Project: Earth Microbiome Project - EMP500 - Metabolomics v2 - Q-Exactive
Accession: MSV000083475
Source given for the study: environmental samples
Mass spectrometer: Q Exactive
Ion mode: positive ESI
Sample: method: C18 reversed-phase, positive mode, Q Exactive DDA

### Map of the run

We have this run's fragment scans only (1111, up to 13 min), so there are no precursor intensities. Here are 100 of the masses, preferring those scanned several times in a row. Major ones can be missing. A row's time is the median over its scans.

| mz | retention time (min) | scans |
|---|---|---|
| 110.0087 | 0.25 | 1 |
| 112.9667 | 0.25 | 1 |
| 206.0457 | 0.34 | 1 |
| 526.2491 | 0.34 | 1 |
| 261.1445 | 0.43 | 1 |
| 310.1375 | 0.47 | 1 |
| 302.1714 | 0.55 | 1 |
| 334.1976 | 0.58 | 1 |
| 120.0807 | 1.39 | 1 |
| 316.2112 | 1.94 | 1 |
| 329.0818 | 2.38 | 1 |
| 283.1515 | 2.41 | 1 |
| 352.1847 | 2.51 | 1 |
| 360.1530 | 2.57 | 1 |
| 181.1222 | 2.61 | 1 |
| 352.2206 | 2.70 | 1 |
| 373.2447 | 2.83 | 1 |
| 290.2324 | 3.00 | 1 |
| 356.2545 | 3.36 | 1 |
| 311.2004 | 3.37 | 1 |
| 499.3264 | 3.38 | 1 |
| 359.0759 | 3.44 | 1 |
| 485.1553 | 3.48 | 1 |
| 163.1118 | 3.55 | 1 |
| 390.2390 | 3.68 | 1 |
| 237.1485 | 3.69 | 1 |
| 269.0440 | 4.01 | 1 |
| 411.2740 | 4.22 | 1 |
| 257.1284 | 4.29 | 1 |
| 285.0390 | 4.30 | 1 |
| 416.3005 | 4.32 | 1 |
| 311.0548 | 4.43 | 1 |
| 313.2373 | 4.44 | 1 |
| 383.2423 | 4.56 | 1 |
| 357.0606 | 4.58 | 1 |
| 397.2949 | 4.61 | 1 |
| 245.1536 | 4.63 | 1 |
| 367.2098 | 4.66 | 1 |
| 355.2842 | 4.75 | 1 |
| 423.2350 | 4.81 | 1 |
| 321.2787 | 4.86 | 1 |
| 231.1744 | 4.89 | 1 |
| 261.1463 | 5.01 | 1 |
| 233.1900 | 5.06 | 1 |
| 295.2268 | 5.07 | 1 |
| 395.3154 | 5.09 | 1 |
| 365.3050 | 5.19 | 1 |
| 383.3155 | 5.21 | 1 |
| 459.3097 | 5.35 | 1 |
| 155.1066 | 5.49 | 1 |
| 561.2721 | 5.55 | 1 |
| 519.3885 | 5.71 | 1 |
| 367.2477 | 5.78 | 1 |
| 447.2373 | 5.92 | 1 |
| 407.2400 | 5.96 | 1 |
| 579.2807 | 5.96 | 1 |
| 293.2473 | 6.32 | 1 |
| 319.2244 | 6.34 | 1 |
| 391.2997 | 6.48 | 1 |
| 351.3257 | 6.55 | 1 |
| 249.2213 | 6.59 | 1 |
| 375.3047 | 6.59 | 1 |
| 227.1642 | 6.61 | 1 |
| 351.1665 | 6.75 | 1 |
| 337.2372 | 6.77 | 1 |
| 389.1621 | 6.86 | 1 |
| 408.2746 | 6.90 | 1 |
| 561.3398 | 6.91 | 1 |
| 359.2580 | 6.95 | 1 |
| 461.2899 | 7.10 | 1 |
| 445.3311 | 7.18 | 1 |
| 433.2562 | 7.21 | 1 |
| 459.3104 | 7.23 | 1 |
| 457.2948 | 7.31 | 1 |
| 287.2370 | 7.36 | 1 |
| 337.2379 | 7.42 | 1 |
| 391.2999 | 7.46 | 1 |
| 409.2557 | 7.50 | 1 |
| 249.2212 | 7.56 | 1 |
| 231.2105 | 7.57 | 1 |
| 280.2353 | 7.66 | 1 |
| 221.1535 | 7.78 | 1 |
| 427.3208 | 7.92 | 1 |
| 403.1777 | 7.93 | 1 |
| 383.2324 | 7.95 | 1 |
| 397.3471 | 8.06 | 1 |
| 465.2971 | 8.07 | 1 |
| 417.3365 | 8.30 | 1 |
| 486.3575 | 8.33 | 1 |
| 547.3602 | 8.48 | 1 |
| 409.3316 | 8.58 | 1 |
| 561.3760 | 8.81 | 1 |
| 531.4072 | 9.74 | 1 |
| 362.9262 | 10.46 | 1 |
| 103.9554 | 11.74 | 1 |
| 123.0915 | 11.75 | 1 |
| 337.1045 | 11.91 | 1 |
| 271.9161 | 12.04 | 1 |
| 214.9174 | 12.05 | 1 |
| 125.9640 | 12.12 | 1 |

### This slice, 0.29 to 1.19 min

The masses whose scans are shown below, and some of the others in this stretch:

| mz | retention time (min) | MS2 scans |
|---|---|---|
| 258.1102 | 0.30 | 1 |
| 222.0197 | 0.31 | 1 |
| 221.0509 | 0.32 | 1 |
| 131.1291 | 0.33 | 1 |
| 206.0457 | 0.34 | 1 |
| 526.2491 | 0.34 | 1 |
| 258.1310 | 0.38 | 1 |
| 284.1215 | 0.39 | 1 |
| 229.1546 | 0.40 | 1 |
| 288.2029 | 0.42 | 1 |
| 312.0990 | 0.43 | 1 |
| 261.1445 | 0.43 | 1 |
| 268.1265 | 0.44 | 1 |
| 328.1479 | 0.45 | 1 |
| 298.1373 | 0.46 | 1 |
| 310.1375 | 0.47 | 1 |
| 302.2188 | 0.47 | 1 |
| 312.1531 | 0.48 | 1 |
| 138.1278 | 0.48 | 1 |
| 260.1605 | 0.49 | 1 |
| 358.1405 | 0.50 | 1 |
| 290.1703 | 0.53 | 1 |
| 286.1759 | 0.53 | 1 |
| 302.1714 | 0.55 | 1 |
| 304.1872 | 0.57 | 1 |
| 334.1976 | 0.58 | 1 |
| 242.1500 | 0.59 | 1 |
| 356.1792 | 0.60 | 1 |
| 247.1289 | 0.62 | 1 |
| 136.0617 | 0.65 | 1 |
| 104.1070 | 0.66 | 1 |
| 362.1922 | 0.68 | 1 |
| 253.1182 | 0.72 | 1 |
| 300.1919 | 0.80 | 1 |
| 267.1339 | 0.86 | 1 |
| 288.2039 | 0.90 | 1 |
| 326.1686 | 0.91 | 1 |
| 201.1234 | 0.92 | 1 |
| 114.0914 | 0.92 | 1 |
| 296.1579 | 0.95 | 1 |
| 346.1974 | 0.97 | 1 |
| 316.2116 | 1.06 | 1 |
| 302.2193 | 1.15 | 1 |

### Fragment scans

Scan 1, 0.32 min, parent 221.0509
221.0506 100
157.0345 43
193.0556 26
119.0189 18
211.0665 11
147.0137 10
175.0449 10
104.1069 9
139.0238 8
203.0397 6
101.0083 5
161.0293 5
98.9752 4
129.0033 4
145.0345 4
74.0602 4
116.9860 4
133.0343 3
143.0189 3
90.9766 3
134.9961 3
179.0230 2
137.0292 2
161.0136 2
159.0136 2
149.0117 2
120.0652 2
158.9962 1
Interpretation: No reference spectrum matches. No formula scored well. Precursor loses H2O to 203.0397, CO to 193.0556, CH2O2 to 175.0449, CH2O2 + H2O to 157.0345.

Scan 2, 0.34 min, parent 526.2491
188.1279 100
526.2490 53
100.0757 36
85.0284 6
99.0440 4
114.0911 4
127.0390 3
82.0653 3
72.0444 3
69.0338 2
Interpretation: Tentative composition C22H40NO13+. Estimated probability 0.67.
Assigned peaks: m/z 85.0284 C4H5O2+; m/z 99.0440 C5H7O2+; m/z 100.0757 C5H10NO+; m/z 188.1279 C9H18NO3+; m/z 526.2490 C22H40NO13+ precursor

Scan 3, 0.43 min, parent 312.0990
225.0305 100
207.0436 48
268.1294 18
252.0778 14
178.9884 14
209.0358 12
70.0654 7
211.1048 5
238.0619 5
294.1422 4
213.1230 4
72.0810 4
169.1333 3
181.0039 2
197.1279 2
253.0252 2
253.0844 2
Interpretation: Tentative composition C11H19N3NaO4S+. Another ion of the same compound would help confirm this. Estimated probability 0.52.
Assigned peaks: m/z 70.0654 C4H8N+; m/z 178.9884 C5H4N2NaO2S+; m/z 207.0436 C6H11N2O4S+; m/z 209.0358 C7H10N2NaO2S+; m/z 211.1048 C8H16N2NaO3+; m/z 225.0305 C7H10N2NaO3S+; m/z 238.0619 C8H13N3NaO2S+; m/z 252.0778 C9H15N3NaO2S+

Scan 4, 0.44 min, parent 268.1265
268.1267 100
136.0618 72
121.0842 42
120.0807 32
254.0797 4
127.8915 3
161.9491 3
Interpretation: C10H19N3NaO4+; most likely C10H19N3O4 as [M+Na]+. No structure assigned. Another ion of the same compound would help confirm this. Estimated probability 0.83.
Assigned peaks: m/z 120.0807 C8H10N+; m/z 268.1267 C10H19N3NaO4+ precursor

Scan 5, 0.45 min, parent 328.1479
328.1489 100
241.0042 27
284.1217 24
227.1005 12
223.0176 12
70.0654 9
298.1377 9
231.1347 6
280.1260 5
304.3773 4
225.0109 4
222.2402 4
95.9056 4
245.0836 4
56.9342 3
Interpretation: Composition C12H23N3NaO6+; not identified further. Another ion of the same compound would help confirm this. Estimated probability 0.96.
Assigned peaks: m/z 70.0654 C4H8N+; m/z 227.1005 C8H16N2NaO4+; m/z 231.1347 C10H19N2O4+; m/z 280.1260 C11H19N3NaO4+; m/z 284.1217 C10H19N3NaO5+; m/z 298.1377 C11H21N3NaO5+; m/z 328.1489 C12H23N3NaO6+ precursor

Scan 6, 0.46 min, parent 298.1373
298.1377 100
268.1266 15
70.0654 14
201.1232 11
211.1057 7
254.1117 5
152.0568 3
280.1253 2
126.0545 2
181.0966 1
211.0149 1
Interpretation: Tentative composition C11H21N3NaO5+. A better scan would help confirm this. Estimated probability 0.77.
Assigned peaks: m/z 70.0654 C4H8N+; m/z 126.0545 C6H8NO2+; m/z 181.0966 C9H13N2O2+; m/z 201.1232 C9H17N2O3+; m/z 211.1057 C8H16N2NaO3+; m/z 254.1117 C9H17N3NaO4+; m/z 268.1266 C10H19N3NaO4+; m/z 298.1377 C11H21N3NaO5+ precursor
Possible structures for C11H21N3O5 [M+Na]+ (probability): Val-Gly-Thr, CC(C)C(N)C(=O)NCC(=O)NC(C(=O)O)C(C)O: 0.09; Val-Thr-Gly, CC(C)C(N)C(=O)NC(C(=O)NCC(=O)O)C(C)O: 0.06; CCNC(=O)CCC(NC(=O)C(N)C(C)O)C(=O)O: 0.03; not listed: 0.82

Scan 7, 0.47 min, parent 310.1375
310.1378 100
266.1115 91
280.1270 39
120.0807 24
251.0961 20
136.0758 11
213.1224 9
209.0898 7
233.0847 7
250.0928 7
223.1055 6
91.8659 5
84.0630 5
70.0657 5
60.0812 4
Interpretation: Tentative composition C12H21N3NaO5+. Another ion of the same compound would help confirm this. Estimated probability 0.57.
Assigned peaks: m/z 60.0812 C3H10N+; m/z 70.0657 C4H8N+; m/z 120.0807 C8H10N+; m/z 136.0758 C8H10NO+; m/z 209.0898 C8H14N2NaO3+; m/z 213.1224 C10H17N2O3+; m/z 223.1055 C9H16N2NaO3+; m/z 266.1115 C10H17N3NaO4+; m/z 280.1270 C11H19N3NaO4+; m/z 310.1378 C12H21N3NaO5+ precursor

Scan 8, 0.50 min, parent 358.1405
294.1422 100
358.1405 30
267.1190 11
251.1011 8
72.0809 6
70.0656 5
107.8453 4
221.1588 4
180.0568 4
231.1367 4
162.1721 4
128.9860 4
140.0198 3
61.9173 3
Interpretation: Tentative composition C13H25N3NaO5S+. Estimated probability 0.55.
Assigned peaks: m/z 70.0656 C4H8N+; m/z 72.0809 C4H10N+; m/z 180.0568 C6H11N3NaS+; m/z 251.1011 C10H16N2NaO4+; m/z 294.1422 C12H21N3NaO4+; m/z 358.1405 C13H25N3NaO5S+ precursor

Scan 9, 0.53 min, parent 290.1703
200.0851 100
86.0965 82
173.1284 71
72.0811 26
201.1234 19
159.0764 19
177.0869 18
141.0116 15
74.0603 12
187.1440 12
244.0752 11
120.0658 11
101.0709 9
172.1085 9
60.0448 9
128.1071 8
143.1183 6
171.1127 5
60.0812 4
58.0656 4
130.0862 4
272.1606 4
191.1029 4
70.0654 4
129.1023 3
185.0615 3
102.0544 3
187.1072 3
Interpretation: C12H24N3O5+; most likely C12H23N3O5 as [M+H]+. No structure assigned. Estimated probability 0.87.
Assigned peaks: m/z 58.0656 C3H8N+; m/z 60.0448 C2H6NO+; m/z 60.0812 C3H10N+; m/z 72.0811 C4H10N+; m/z 74.0603 C3H8NO+; m/z 86.0965 C5H12N+; m/z 101.0709 C4H9N2O+; m/z 120.0658 C4H10NO3+; m/z 128.1071 C7H14NO+; m/z 130.0862 C6H12NO2+; m/z 143.1183 C7H15N2O+; m/z 159.0764 C6H11N2O3+; m/z 171.1127 C8H15N2O2+; m/z 172.1085 C7H14N3O2+; m/z 173.1284 C8H17N2O2+; m/z 177.0869 C6H13N2O4+; m/z 187.1440 C9H19N2O2+; m/z 191.1029 C7H15N2O4+; m/z 201.1234 C9H17N2O3+; m/z 272.1606 C12H22N3O4+

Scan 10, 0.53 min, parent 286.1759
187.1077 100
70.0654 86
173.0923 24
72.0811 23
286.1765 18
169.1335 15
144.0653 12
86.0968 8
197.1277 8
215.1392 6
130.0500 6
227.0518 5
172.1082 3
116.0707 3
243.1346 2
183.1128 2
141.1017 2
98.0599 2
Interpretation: Tentatively Val-Pro-Ala, CC(NC(=O)C1CCCN1C(=O)C(N)C(C)C)C(=O)O or a related isomer (C13H23N3O4, [M+H]+). Estimated probability 0.50.
Assigned peaks: m/z 70.0654 C4H8N+; m/z 72.0811 C4H10N+; m/z 86.0968 C5H12N+; m/z 130.0500 C5H8NO3+; m/z 144.0653 C6H10NO3+; m/z 169.1335 C9H17N2O+; m/z 173.0923 C7H13N2O3+; m/z 187.1077 C8H15N2O3+; m/z 197.1277 C10H17N2O2+; m/z 215.1392 C10H19N2O3+; m/z 286.1765 C13H24N3O4+ precursor

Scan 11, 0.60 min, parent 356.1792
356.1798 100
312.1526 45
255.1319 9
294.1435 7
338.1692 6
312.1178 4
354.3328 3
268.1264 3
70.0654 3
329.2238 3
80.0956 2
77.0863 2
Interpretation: C14H27N3NaO6+; most likely C14H27N3O6 as [M+Na]+. No structure assigned. Estimated probability 0.96.
Assigned peaks: m/z 70.0654 C4H8N+; m/z 255.1319 C10H20N2NaO4+; m/z 268.1264 C10H19N3NaO4+; m/z 312.1526 C12H23N3NaO5+; m/z 338.1692 C14H25N3NaO5+; m/z 356.1798 C14H27N3NaO6+ precursor

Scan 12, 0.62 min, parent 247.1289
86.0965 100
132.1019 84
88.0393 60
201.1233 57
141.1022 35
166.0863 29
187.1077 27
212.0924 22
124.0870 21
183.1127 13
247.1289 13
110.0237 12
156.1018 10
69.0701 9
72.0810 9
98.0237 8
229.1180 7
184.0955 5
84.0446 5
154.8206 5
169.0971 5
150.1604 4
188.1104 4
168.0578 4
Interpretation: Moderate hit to aspartylleucine, CC(C)CC(NC(=O)C(N)CC(=O)O)C(=O)O; C10H18N2O5 as [M+H]+. The formula is firmer than the structure. Class: Organic acids and derivatives > Carboxylic acids and derivatives.
Assigned peaks: m/z 69.0701 C5H9+; m/z 72.0810 C4H10N+; m/z 84.0446 C4H6NO+; m/z 86.0965 C5H12N+; m/z 88.0393 C3H6NO2+; m/z 98.0237 C4H4NO2+; m/z 110.0237 C5H4NO2+; m/z 132.1019 C6H14NO2+; m/z 141.1022 C7H13N2O+; m/z 156.1018 C8H14NO2+; m/z 166.0863 C9H12NO2+; m/z 169.0971 C8H13N2O2+; m/z 183.1127 C9H15N2O2+; m/z 187.1077 C8H15N2O3+; m/z 201.1233 C9H17N2O3+; m/z 212.0924 C10H14NO4+; m/z 229.1180 C10H17N2O4+; m/z 247.1289 C10H19N2O5+ precursor

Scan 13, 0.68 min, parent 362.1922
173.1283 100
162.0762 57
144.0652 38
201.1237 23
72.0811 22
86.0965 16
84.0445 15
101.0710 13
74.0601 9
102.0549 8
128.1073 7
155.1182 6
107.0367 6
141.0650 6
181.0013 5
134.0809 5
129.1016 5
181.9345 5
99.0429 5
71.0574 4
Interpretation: C15H28N3O7+; most likely C15H27N3O7 as [M+H]+. No structure assigned. Estimated probability 0.98.
Assigned peaks: m/z 72.0811 C4H10N+; m/z 74.0601 C3H8NO+; m/z 84.0445 C4H6NO+; m/z 86.0965 C5H12N+; m/z 101.0710 C4H9N2O+; m/z 102.0549 C4H8NO2+; m/z 128.1073 C7H14NO+; m/z 129.1016 C6H13N2O+; m/z 134.0809 C5H12NO3+; m/z 141.0650 C6H9N2O2+; m/z 144.0652 C6H10NO3+; m/z 155.1182 C8H15N2O+; m/z 162.0762 C6H12NO4+; m/z 173.1283 C8H17N2O2+; m/z 201.1237 C9H17N2O3+

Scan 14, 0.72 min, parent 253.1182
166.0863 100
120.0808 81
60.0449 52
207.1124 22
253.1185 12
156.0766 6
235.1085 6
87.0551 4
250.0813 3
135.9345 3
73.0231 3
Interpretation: [M+H]+ of C12H16N2O4: Ser-phe, NC(CO)C(=O)NC(Cc1ccccc1)C(=O)O, or an isomer much like it. Estimated probability 0.93.
Assigned peaks: m/z 60.0449 C2H6NO+; m/z 87.0551 C3H7N2O+; m/z 120.0808 C8H10N+; m/z 166.0863 C9H12NO2+; m/z 207.1124 C11H15N2O2+; m/z 235.1085 C12H15N2O3+; m/z 253.1185 C12H17N2O4+ precursor

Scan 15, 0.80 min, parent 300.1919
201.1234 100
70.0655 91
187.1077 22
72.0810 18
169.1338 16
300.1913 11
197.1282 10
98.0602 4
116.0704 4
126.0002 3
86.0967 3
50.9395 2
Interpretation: C14H26N3O4+; most likely C14H25N3O4 as [M+H]+. No structure assigned. Estimated probability 0.96.
Assigned peaks: m/z 70.0655 C4H8N+; m/z 72.0810 C4H10N+; m/z 169.1338 C9H17N2O+; m/z 187.1077 C8H15N2O3+; m/z 197.1282 C10H17N2O2+; m/z 201.1234 C9H17N2O3+; m/z 300.1913 C14H26N3O4+ precursor

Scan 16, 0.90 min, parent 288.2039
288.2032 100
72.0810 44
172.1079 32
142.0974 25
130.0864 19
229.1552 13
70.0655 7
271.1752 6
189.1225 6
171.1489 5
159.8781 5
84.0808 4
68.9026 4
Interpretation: C12H26N5O3+; most likely C12H25N5O3 as [M+H]+. No structure assigned. Estimated probability 0.94. Likely class: Carboxylic acids and derivatives.
Assigned peaks: m/z 70.0655 C4H8N+; m/z 72.0810 C4H10N+; m/z 84.0808 C5H10N+; m/z 130.0864 C6H12NO2+; m/z 142.0974 C6H12N3O+; m/z 171.1489 C9H19N2O+; m/z 172.1079 C7H14N3O2+; m/z 189.1225 C8H17N2O3+; m/z 229.1552 C11H21N2O3+; m/z 288.2032 C12H26N5O3+ precursor

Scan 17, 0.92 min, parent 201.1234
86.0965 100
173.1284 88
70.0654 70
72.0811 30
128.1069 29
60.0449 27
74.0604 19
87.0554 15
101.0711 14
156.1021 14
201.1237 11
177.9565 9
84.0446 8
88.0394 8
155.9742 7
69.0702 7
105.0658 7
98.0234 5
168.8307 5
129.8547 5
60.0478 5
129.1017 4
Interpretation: C9H17N2O3+; most likely C9H16N2O3 as [M+H]+. No structure assigned. Estimated probability 0.85. Likely class: Carboxylic acids and derivatives.
Assigned peaks: m/z 60.0449 C2H6NO+; m/z 69.0702 C5H9+; m/z 70.0654 C4H8N+; m/z 72.0811 C4H10N+; m/z 74.0604 C3H8NO+; m/z 84.0446 C4H6NO+; m/z 86.0965 C5H12N+; m/z 87.0554 C3H7N2O+; m/z 88.0394 C3H6NO2+; m/z 98.0234 C4H4NO2+; m/z 101.0711 C4H9N2O+; m/z 105.0658 C3H9N2O2+; m/z 128.1069 C7H14NO+; m/z 129.1017 C6H13N2O+; m/z 156.1021 C8H14NO2+; m/z 173.1284 C8H17N2O2+; m/z 201.1237 C9H17N2O3+ precursor
Possible structures for C9H16N2O3 [M+H]+ (probability): Cyclo-(Ile-Ser), CCC(C)C1NC(=O)C(CO)NC1=O: 0.15; CC(C)CC1N=C(O)C(CO)N=C1O: 0.15; not listed: 0.70

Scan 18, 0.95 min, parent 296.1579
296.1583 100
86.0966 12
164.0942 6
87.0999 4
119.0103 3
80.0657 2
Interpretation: C12H23N3NaO4+; most likely C12H23N3O4 as [M+Na]+. No structure assigned. Estimated probability 0.93. Likely class: Polypeptides. Another ion of the same compound would help confirm this.
Assigned peaks: m/z 86.0966 C5H12N+; m/z 119.0103 C5H4NaO2+; m/z 164.0942 C9H12N2O+•; m/z 296.1583 C12H23N3NaO4+ precursor

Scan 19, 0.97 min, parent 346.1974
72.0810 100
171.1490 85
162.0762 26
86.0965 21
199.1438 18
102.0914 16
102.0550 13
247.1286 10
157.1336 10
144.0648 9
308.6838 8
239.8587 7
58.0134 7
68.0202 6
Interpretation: Tentatively Val-Val-Glu, CC(C)C(N)C(=O)NC(C(=O)NC(CCC(=O)O)C(=O)O)C(C)C or a related isomer (C15H27N3O6, [M+H]+). Estimated probability 0.61. Likely class: Polypeptides.
Assigned peaks: m/z 72.0810 C4H10N+; m/z 86.0965 C5H12N+; m/z 102.0550 C4H8NO2+; m/z 102.0914 C5H12NO+; m/z 144.0648 C6H10NO3+; m/z 157.1336 C8H17N2O+; m/z 162.0762 C6H12NO4+; m/z 171.1490 C9H19N2O+; m/z 199.1438 C10H19N2O2+; m/z 247.1286 C10H19N2O5+

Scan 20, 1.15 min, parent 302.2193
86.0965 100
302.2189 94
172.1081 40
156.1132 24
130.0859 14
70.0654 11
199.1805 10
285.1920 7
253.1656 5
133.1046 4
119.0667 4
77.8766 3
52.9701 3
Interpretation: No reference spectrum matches. Formula candidates: C13H28N5O3+ 0.64. If right, neutral C13H27N5O3, [M+H]+. Under C13H28N5O3+: fragment formulas: 285.1920 C13H25N4O3+, 253.1656 C12H21N4O2+, 199.1805 C11H23N2O+, 172.1081 C7H14N3O2+, 156.1132 C7H14N3O+, 130.0859 C6H12NO2+, 86.0965 C5H12N+, 70.0654 C4H8N+.

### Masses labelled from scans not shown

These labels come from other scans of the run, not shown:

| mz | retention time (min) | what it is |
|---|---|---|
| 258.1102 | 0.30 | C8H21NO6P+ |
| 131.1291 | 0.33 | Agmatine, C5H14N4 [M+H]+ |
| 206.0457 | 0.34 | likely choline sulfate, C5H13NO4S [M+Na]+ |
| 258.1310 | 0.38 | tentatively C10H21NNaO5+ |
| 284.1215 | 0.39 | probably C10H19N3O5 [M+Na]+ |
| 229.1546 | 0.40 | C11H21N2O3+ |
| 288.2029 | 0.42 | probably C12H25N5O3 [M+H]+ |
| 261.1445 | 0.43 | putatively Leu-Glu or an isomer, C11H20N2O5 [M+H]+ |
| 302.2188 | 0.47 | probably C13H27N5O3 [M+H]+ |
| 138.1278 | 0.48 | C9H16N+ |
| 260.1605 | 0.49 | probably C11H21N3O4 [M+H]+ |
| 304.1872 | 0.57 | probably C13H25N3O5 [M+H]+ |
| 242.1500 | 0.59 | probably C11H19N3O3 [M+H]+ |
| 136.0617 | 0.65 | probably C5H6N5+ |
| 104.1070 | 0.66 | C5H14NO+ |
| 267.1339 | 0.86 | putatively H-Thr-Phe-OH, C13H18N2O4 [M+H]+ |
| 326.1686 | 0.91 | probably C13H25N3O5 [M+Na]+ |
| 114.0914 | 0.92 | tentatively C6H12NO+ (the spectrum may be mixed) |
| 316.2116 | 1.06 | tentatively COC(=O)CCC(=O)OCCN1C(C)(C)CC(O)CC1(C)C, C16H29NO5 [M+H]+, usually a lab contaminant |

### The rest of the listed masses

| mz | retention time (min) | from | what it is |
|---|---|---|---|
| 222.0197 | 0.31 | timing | probably [M+K]+ of the molecule that gives 206.0457 (likely choline sulfate) |
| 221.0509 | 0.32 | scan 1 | no label |
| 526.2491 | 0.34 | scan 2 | tentatively C22H40NO13+ |
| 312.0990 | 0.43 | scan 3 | tentatively C11H19N3NaO4S+ |
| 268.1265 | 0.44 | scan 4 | probably C10H19N3O4 [M+Na]+ |
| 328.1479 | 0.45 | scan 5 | probably C12H23N3NaO6+ |
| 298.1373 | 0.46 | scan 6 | tentatively C11H21N3NaO5+ |
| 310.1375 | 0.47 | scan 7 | tentatively C12H21N3NaO5+ |
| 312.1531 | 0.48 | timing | probably [M+Na]+ of the molecule that gives 290.1703 (C12H23N3O5) |
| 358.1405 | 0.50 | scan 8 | tentatively C13H25N3NaO5S+ |
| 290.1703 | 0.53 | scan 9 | probably C12H23N3O5 [M+H]+ |
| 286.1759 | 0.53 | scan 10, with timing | tentatively Val-Pro-Ala or an isomer, C13H23N3O4 [M+H]+, though it may just be [M+H-H2O]+ of the molecule that gives 304.1872 (C13H25N3O5) |
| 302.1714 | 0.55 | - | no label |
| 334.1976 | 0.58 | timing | probably [M+H]+ of the molecule that gives 356.1792 (C14H27N3O6) |
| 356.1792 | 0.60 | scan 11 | probably C14H27N3O6 [M+Na]+ |
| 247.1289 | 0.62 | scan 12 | tentatively aspartylleucine or an isomer, C10H18N2O5 [M+H]+ |
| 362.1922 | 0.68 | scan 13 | probably C15H27N3O7 [M+H]+ |
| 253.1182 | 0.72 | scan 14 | Ser-phe or an isomer, C12H16N2O4 [M+H]+ |
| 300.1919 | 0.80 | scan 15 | probably C14H25N3O4 [M+H]+ |
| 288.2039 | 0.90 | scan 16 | probably C12H25N5O3 [M+H]+ |
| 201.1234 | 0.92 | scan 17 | probably C9H16N2O3 [M+H]+ |
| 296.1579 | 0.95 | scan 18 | probably C12H23N3O4 [M+Na]+ |
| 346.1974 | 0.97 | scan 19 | tentatively Val-Val-Glu or an isomer, C15H27N3O6 [M+H]+ |
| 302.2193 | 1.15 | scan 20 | no label |

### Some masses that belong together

- At 0.34 min, 2 masses probably come from one molecule, likely choline sulfate (C5H13NO4S): 206.0457 [M+Na]+ and 222.0197 [M+K]+.
- At 0.53 min, 2 masses probably come from one molecule, C12H23N3O5: 290.1703 [M+H]+ and 312.1531 [M+Na]+.
- At 0.60 min, 2 masses probably come from one molecule, C14H27N3O6: 356.1792 [M+Na]+ and 334.1976 [M+H]+.